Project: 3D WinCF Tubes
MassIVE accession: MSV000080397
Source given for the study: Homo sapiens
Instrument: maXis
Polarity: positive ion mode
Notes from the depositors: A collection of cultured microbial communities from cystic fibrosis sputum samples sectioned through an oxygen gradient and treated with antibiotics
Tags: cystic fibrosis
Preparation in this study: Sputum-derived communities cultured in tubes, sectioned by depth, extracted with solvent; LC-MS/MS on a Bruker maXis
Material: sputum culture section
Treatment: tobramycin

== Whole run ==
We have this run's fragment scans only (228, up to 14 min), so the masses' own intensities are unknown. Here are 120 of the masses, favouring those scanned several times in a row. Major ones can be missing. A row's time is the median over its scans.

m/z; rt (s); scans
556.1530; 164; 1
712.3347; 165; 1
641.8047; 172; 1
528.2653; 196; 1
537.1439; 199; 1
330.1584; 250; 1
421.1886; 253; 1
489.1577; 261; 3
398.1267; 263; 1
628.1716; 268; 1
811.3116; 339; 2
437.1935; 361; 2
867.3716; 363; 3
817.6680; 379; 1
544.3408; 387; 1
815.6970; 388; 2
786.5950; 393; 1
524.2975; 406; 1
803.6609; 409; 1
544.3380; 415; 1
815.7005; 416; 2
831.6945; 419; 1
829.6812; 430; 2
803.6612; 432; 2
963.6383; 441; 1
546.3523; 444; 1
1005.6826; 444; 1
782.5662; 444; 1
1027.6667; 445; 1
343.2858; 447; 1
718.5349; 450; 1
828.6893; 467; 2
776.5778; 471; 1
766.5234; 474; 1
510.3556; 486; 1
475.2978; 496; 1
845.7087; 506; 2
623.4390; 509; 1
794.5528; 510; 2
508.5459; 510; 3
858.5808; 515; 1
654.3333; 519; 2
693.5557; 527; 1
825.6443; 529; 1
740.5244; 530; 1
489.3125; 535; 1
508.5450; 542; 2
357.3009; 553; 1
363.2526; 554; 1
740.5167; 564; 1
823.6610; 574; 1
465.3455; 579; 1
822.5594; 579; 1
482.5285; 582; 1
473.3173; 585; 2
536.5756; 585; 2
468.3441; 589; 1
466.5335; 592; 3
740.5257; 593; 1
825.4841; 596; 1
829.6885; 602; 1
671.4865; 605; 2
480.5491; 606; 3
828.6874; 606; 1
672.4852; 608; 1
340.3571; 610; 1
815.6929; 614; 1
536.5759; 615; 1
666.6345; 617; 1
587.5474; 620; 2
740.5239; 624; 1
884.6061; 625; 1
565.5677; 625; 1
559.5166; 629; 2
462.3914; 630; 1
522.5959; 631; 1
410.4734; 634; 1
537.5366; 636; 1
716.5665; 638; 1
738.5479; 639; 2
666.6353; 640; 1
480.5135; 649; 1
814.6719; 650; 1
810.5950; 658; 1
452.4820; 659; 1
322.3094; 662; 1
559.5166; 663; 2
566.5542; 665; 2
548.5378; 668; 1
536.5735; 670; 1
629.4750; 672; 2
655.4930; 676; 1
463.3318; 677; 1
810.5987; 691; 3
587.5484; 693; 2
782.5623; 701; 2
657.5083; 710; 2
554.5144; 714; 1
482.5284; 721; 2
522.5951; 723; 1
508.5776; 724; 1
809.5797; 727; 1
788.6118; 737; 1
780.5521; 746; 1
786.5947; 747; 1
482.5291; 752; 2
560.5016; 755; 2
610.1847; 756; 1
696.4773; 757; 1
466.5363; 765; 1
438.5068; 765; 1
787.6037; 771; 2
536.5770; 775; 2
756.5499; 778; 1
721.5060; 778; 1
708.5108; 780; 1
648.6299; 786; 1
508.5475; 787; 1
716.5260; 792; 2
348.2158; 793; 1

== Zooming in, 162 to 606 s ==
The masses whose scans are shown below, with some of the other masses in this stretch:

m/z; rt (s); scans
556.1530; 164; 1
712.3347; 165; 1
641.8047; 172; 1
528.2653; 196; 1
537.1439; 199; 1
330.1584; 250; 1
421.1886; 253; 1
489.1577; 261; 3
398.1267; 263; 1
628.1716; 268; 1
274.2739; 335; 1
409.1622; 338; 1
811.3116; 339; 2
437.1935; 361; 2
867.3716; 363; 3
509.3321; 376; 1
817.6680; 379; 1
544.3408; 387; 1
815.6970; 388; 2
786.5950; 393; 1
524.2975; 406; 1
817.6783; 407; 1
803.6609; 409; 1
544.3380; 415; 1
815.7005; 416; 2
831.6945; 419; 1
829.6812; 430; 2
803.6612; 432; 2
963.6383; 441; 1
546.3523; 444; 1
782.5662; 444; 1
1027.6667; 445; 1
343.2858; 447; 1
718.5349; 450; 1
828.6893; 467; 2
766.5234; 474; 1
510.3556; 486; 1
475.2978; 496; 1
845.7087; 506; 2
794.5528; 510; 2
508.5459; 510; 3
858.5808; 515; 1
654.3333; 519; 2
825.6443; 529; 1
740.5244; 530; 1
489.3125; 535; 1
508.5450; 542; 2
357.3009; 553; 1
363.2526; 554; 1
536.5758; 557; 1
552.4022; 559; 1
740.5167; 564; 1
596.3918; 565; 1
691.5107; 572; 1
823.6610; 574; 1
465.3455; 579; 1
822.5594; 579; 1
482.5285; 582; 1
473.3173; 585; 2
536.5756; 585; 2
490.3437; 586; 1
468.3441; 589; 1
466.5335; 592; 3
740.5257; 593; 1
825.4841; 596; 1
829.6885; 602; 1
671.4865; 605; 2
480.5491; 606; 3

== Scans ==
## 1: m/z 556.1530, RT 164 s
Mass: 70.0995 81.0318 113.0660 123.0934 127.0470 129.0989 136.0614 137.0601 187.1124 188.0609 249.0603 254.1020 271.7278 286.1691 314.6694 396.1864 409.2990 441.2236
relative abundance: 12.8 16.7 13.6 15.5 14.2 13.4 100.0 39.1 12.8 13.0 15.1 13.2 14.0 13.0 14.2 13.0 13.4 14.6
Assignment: Tentative composition C20H27N7O10P+.
Peak formulas, by exact mass: 187.1124 C13H15O+; 137.0601 C8H9O2+; 136.0614 C5H6N5+
Chance of each structure for C20H26N7O10P [M+H]+: 0.38 Cc1cn(C2CC(OP(=O)(O)OCC3OC(n4cnc5c(N)ncnc54)CC3O)C(CO)O2)c(=O)[nH]c1=O; 0.05 Cc1cn(C2CC(O)C(COP(=O)(O)OC3CC(n4cnc5c(N)ncnc54)OC3CO)O2)c(=O)[nH]c1=O; 0.57 none of these

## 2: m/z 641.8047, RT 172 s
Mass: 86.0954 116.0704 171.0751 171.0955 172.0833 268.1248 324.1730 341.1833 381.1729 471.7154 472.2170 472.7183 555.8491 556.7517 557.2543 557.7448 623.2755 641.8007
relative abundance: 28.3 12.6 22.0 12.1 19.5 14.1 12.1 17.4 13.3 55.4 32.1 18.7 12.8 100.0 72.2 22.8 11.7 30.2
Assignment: By mass alone: 116.0704 C5H10NO2+, 86.0954 C5H12N+.

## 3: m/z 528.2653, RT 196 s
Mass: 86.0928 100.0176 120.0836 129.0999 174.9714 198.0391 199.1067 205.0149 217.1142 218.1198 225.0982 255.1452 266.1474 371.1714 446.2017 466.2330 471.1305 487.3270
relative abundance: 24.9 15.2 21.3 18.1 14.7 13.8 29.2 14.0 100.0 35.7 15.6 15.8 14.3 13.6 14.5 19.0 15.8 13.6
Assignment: Unassigned.

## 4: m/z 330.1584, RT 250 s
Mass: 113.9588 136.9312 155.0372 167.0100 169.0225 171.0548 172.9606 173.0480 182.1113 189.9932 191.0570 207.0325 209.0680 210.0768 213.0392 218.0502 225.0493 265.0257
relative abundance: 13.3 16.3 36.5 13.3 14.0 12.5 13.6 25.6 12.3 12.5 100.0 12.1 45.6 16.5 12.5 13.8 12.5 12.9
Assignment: Unknown.

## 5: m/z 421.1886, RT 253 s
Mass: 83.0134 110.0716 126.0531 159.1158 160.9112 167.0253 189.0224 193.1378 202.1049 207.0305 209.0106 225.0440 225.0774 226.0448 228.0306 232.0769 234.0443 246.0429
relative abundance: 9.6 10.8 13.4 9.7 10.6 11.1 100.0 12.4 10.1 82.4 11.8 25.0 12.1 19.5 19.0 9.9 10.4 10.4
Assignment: By mass alone: 83.0134 C4H3O2+.

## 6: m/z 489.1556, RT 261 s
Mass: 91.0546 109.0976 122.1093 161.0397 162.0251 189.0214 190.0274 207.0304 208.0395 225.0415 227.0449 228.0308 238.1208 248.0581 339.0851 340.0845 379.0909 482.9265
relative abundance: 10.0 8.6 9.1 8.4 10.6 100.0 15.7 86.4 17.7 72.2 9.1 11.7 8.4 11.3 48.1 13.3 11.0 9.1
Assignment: Likely siloxane background ion. This scan alone may not settle the call.

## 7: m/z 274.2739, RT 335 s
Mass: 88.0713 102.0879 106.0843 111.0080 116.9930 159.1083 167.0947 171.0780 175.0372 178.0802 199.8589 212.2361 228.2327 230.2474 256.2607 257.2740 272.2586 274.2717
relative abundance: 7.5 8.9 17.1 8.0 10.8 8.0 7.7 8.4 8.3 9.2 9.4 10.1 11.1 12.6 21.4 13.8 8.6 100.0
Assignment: The ion is C16H36NO2+.

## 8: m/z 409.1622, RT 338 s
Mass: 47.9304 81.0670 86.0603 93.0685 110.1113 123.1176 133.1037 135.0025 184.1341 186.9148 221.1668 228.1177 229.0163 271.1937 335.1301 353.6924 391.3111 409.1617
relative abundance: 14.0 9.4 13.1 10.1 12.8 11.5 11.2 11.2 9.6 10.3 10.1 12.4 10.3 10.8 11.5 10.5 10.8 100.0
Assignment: Tentative composition C22H26NaO6+. This scan alone may not settle the call. Some main peaks are unassigned, so the spectrum may be mixed.

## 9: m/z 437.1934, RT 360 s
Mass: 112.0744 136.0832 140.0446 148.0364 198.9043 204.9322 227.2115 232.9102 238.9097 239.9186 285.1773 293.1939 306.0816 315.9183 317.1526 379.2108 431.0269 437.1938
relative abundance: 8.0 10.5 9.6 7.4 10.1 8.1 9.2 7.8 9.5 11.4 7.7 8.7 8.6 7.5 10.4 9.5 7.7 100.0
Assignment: Tentative composition C24H30NaO6+. This scan alone may not settle the call.

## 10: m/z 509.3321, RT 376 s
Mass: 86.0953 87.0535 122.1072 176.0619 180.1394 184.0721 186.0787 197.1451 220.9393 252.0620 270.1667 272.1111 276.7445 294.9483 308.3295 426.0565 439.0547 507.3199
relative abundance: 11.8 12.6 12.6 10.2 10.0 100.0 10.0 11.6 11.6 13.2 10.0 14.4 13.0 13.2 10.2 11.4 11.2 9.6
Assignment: Tentative composition C24H50N2O7P+. This scan alone may not settle the call.
Peak formulas, by exact mass: 308.3295 C21H42N+; 270.1667 C14H24NO4+; 252.0620 C8H15NO6P+; 86.0953 C5H12N+
Chance of each structure for C24H49N2O7P [M+H]+: 0.24 CCCCCCCCCCCCCCCC(=O)NC(COP(=O)([O-])OCC[N+](C)(C)C)C(=O)O; 0.76 none of these

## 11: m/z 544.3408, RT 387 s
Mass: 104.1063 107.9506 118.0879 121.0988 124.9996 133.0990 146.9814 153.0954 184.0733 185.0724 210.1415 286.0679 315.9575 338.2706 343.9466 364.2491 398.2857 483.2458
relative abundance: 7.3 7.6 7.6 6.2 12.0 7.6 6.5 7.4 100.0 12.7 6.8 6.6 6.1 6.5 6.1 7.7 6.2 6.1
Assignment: A weak lead: LPC 20:4, C28H50NO7P, [M+H]+.
Peak formulas, by exact mass: 364.2491 C21H34NO4+; 338.2706 C20H36NO3+; 124.9996 C2H6O4P+; 104.1063 C5H14NO+

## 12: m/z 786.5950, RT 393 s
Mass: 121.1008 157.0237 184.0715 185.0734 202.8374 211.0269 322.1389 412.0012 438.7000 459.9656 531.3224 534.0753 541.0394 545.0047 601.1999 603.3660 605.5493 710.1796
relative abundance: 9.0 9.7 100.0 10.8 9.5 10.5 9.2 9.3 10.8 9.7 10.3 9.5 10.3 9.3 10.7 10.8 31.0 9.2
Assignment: The ion is C44H85NO8P+. This scan alone may not settle the call.
Peak formulas, by exact mass: 605.5493 C39H73O4+; 322.1389 C13H25NO6P+; 121.1008 C9H13+

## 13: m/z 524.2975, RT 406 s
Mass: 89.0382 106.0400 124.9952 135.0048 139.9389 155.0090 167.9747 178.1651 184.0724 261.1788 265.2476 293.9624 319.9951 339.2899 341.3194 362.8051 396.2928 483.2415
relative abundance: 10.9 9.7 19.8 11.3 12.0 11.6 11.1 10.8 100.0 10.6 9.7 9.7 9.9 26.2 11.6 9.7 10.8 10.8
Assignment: A weak lead: LPS 18:1, C24H46NO9P, [M+H]+.
Peak formulas, by exact mass: 339.2899 C21H39O3+; 155.0090 C3H8O5P+; 89.0382 C7H5+

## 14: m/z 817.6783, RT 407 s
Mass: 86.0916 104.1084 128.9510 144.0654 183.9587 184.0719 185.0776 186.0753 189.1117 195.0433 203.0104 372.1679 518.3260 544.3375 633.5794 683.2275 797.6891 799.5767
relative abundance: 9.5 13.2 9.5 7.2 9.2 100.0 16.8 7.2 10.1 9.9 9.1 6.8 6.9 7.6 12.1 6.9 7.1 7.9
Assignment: Probably PC O-38:2, C46H90NO7P, as [M+NH4]+.
Peak formulas, by exact mass: 195.0433 C13H7O2+; 189.1117 C9H17O4+; 144.0654 C6H10NO3+

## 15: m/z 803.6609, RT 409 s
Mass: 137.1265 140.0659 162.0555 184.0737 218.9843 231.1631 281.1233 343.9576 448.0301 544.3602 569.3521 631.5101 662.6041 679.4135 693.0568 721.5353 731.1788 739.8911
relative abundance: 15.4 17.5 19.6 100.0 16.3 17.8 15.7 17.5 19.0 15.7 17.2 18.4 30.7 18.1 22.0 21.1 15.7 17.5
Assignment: Tentative composition C45H92N2O7P+. This scan alone may not settle the call.

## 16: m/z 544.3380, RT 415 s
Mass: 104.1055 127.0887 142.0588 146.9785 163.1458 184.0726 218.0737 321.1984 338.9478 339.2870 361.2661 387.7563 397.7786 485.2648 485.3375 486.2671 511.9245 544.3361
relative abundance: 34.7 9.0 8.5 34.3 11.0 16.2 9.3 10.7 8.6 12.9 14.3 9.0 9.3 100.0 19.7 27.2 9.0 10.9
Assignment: A weak lead: LPC 20:4, C28H50NO7P, [M+H]+.
Peak formulas, by exact mass: 544.3361 precursor; 485.3375 C27H50O5P+ loss of CHNO2; 485.2648 C25H42O7P+ loss of C3H9N; 339.2870 C21H39O3+; 104.1055 C5H14NO+

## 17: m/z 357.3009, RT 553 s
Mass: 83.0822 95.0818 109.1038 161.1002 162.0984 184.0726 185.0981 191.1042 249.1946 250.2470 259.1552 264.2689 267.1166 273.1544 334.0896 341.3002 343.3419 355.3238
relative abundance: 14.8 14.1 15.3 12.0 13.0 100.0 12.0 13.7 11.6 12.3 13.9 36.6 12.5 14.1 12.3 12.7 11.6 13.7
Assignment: No annotation.

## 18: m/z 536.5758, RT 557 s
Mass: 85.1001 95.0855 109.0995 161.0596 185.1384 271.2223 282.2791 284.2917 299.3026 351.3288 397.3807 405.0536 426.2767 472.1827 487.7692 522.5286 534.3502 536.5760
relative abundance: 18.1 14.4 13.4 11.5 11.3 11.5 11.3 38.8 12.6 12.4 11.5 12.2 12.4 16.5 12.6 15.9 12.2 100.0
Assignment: Tentative composition C36H74NO+. This scan alone may not settle the call. Some main peaks are unassigned, so the spectrum may be mixed.

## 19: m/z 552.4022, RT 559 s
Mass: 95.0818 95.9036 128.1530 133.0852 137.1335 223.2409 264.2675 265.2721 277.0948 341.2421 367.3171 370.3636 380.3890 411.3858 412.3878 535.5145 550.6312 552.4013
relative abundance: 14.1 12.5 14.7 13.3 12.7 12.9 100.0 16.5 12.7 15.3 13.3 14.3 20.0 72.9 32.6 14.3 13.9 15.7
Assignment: Tentative composition C28H59NO7P+.

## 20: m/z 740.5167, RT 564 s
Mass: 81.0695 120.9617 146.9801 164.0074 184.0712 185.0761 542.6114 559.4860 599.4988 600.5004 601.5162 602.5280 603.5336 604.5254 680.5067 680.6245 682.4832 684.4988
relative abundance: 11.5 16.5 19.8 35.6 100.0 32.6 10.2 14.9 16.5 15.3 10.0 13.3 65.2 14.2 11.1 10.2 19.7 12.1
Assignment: Tentative composition C41H75NO8P+. Likely class: Glycerophospholipids. This scan alone may not settle the call.
Peak formulas, by exact mass: 684.4988 C38H71NO7P+ loss of C3H4O; 682.4832 C38H69NO7P+ loss of C3H6O; 604.5254 C38H70NO4+; 603.5336 C39H71O4+; 601.5162 C39H69O4+; 599.4988 C39H67O4+; 81.0695 C6H9+

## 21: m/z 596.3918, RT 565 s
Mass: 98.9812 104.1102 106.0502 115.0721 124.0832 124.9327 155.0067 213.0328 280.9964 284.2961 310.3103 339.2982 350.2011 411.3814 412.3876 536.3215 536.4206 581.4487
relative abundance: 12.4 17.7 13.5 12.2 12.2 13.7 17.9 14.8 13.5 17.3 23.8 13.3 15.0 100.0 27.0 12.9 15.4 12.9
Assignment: A weak lead: PS O-23:0, C29H58NO9P, [M+H]+.

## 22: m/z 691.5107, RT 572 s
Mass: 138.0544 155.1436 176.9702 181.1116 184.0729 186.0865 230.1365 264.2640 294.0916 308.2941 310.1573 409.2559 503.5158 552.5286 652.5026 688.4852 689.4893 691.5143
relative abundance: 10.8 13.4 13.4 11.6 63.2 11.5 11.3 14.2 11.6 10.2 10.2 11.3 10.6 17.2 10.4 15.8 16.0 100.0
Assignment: By mass alone: 155.1436 C10H19O+.

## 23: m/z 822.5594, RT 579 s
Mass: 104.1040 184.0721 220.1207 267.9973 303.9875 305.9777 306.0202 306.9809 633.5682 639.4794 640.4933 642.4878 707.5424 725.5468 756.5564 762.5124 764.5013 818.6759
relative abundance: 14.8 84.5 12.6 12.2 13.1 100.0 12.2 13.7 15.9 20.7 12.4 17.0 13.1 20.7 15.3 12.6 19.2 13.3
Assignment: Tentative composition C46H81NO9P+. This scan alone may not settle the call.
Peak formulas, by exact mass: 756.5564 C42H79NO8P+ loss of C4H2O; 725.5468 C42H78O7P+ loss of C4H3NO2

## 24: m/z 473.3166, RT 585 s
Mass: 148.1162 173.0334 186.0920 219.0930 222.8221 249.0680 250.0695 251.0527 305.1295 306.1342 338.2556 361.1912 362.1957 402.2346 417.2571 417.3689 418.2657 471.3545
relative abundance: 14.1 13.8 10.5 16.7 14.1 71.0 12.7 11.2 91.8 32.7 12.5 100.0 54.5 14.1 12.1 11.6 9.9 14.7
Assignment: Ion C29H46O3P+, likely [M+H]+ of C29H45O3P; structure open.

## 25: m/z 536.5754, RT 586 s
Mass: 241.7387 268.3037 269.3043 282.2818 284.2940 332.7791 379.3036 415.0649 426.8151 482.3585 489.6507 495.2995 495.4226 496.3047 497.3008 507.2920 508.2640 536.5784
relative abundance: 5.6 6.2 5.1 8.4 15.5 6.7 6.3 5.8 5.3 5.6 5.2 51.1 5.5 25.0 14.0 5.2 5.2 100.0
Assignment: Tentative composition C36H74NO+. This scan alone may not settle the call.

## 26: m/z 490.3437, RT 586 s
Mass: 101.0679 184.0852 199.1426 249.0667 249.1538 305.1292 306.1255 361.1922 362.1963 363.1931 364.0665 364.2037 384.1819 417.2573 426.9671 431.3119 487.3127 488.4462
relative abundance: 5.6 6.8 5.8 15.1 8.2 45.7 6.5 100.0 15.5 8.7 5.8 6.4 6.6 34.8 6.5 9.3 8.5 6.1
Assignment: Elutes with scan 24, and together they fit one molecule, C29H45O3P, as [M+H]+ there and [M+NH4]+ here. Without that clue: Tentative composition C31H44N3O2+. This scan alone may not settle the call.
Peak formulas, by exact mass: 364.2037 C22H26N3O2+; 361.1922 C23H25N2O2+; 305.1292 C19H17N2O2+; 249.0667 C15H9N2O2+; 199.1426 C10H19N2O2+; 184.0852 C11H10N3+

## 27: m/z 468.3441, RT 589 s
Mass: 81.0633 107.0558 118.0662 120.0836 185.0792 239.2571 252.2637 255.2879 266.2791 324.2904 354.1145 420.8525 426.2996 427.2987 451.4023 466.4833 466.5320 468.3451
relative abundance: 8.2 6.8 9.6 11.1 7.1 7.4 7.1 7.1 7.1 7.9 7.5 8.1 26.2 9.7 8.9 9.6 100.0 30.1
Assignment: The ion is C28H47NNaO3+. This ion alone may not settle the call. Some main peaks are unassigned, so the spectrum may be mixed.

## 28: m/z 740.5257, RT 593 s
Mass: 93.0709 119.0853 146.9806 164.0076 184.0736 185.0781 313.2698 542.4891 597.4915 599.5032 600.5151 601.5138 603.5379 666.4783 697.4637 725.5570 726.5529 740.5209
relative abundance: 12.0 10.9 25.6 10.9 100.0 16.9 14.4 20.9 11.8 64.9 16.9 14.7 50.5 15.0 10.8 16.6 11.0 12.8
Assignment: Tentative composition C41H75NO8P+. Likely class: Glycerophospholipids.
Peak formulas, by exact mass: 740.5209 precursor; 666.4783 C38H69NO6P+ loss of C3H6O2; 603.5379 C39H71O4+; 599.5032 C39H67O4+; 542.4891 C36H64NO2+; 119.0853 C9H11+; 93.0709 C7H9+

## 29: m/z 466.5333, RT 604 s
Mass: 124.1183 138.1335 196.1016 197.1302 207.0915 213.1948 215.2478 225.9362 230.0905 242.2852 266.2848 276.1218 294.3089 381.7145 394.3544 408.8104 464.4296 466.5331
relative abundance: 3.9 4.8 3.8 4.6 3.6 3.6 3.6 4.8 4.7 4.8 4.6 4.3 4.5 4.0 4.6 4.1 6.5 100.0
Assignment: Tentative composition C32H68N+. This scan alone may not settle the call.

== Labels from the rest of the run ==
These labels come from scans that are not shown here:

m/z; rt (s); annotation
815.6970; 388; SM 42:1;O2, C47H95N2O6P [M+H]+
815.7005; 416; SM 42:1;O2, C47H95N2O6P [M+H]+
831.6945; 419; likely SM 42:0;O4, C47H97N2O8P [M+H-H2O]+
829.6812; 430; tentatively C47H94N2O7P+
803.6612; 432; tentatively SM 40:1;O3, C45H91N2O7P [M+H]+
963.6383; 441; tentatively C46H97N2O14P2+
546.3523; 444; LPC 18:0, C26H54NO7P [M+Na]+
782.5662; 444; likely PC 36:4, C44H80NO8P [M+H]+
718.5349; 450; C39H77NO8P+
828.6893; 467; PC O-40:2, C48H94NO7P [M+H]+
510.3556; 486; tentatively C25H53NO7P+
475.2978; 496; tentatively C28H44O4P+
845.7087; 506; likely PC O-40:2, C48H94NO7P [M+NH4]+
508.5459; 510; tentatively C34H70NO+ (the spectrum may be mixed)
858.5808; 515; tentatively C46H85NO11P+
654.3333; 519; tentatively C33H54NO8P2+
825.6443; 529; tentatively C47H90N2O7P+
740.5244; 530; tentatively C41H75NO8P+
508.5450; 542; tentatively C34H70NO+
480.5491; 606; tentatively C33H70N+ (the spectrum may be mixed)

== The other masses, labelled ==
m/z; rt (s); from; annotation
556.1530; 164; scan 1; tentatively C20H27N7O10P+
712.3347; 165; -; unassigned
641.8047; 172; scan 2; unassigned
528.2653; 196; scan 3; unassigned
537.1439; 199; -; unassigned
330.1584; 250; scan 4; unassigned
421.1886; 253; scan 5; unassigned
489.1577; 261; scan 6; probably a siloxane background ion
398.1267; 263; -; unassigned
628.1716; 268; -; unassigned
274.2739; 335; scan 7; probably C16H36NO2+
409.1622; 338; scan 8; tentatively C22H26NaO6+ (the spectrum may be mixed)
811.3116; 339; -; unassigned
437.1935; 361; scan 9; tentatively C24H30NaO6+
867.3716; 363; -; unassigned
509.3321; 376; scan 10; tentatively C24H50N2O7P+
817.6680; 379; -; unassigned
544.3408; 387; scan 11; tentatively LPC 20:4, C28H50NO7P [M+H]+
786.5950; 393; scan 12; probably C44H85NO8P+
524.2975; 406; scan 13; tentatively LPS 18:1, C24H46NO9P [M+H]+
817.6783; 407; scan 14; likely PC O-38:2, C46H90NO7P [M+NH4]+
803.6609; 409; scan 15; tentatively C45H92N2O7P+
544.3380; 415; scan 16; tentatively LPC 20:4, C28H50NO7P [M+H]+
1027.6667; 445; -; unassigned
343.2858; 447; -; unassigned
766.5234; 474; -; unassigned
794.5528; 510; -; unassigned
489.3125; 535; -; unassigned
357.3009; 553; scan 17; unassigned
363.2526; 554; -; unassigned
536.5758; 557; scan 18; tentatively C36H74NO+ (the spectrum may be mixed)
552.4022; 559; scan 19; tentatively C28H59NO7P+
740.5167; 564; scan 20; tentatively C41H75NO8P+
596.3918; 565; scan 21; tentatively PS O-23:0, C29H58NO9P [M+H]+
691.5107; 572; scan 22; unassigned
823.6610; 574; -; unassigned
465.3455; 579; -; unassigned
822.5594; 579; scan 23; tentatively C46H81NO9P+
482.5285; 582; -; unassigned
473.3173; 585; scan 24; probably C29H45O3P [M+H]+
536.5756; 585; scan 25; tentatively C36H74NO+
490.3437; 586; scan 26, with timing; tentatively C31H44N3O2+, though it may just be [M+NH4]+ of the molecule that gives 473.3173 (C29H45O3P)
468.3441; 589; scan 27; probably C28H47NNaO3+ (the spectrum may be mixed)
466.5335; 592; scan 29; tentatively C32H68N+
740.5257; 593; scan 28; tentatively C41H75NO8P+
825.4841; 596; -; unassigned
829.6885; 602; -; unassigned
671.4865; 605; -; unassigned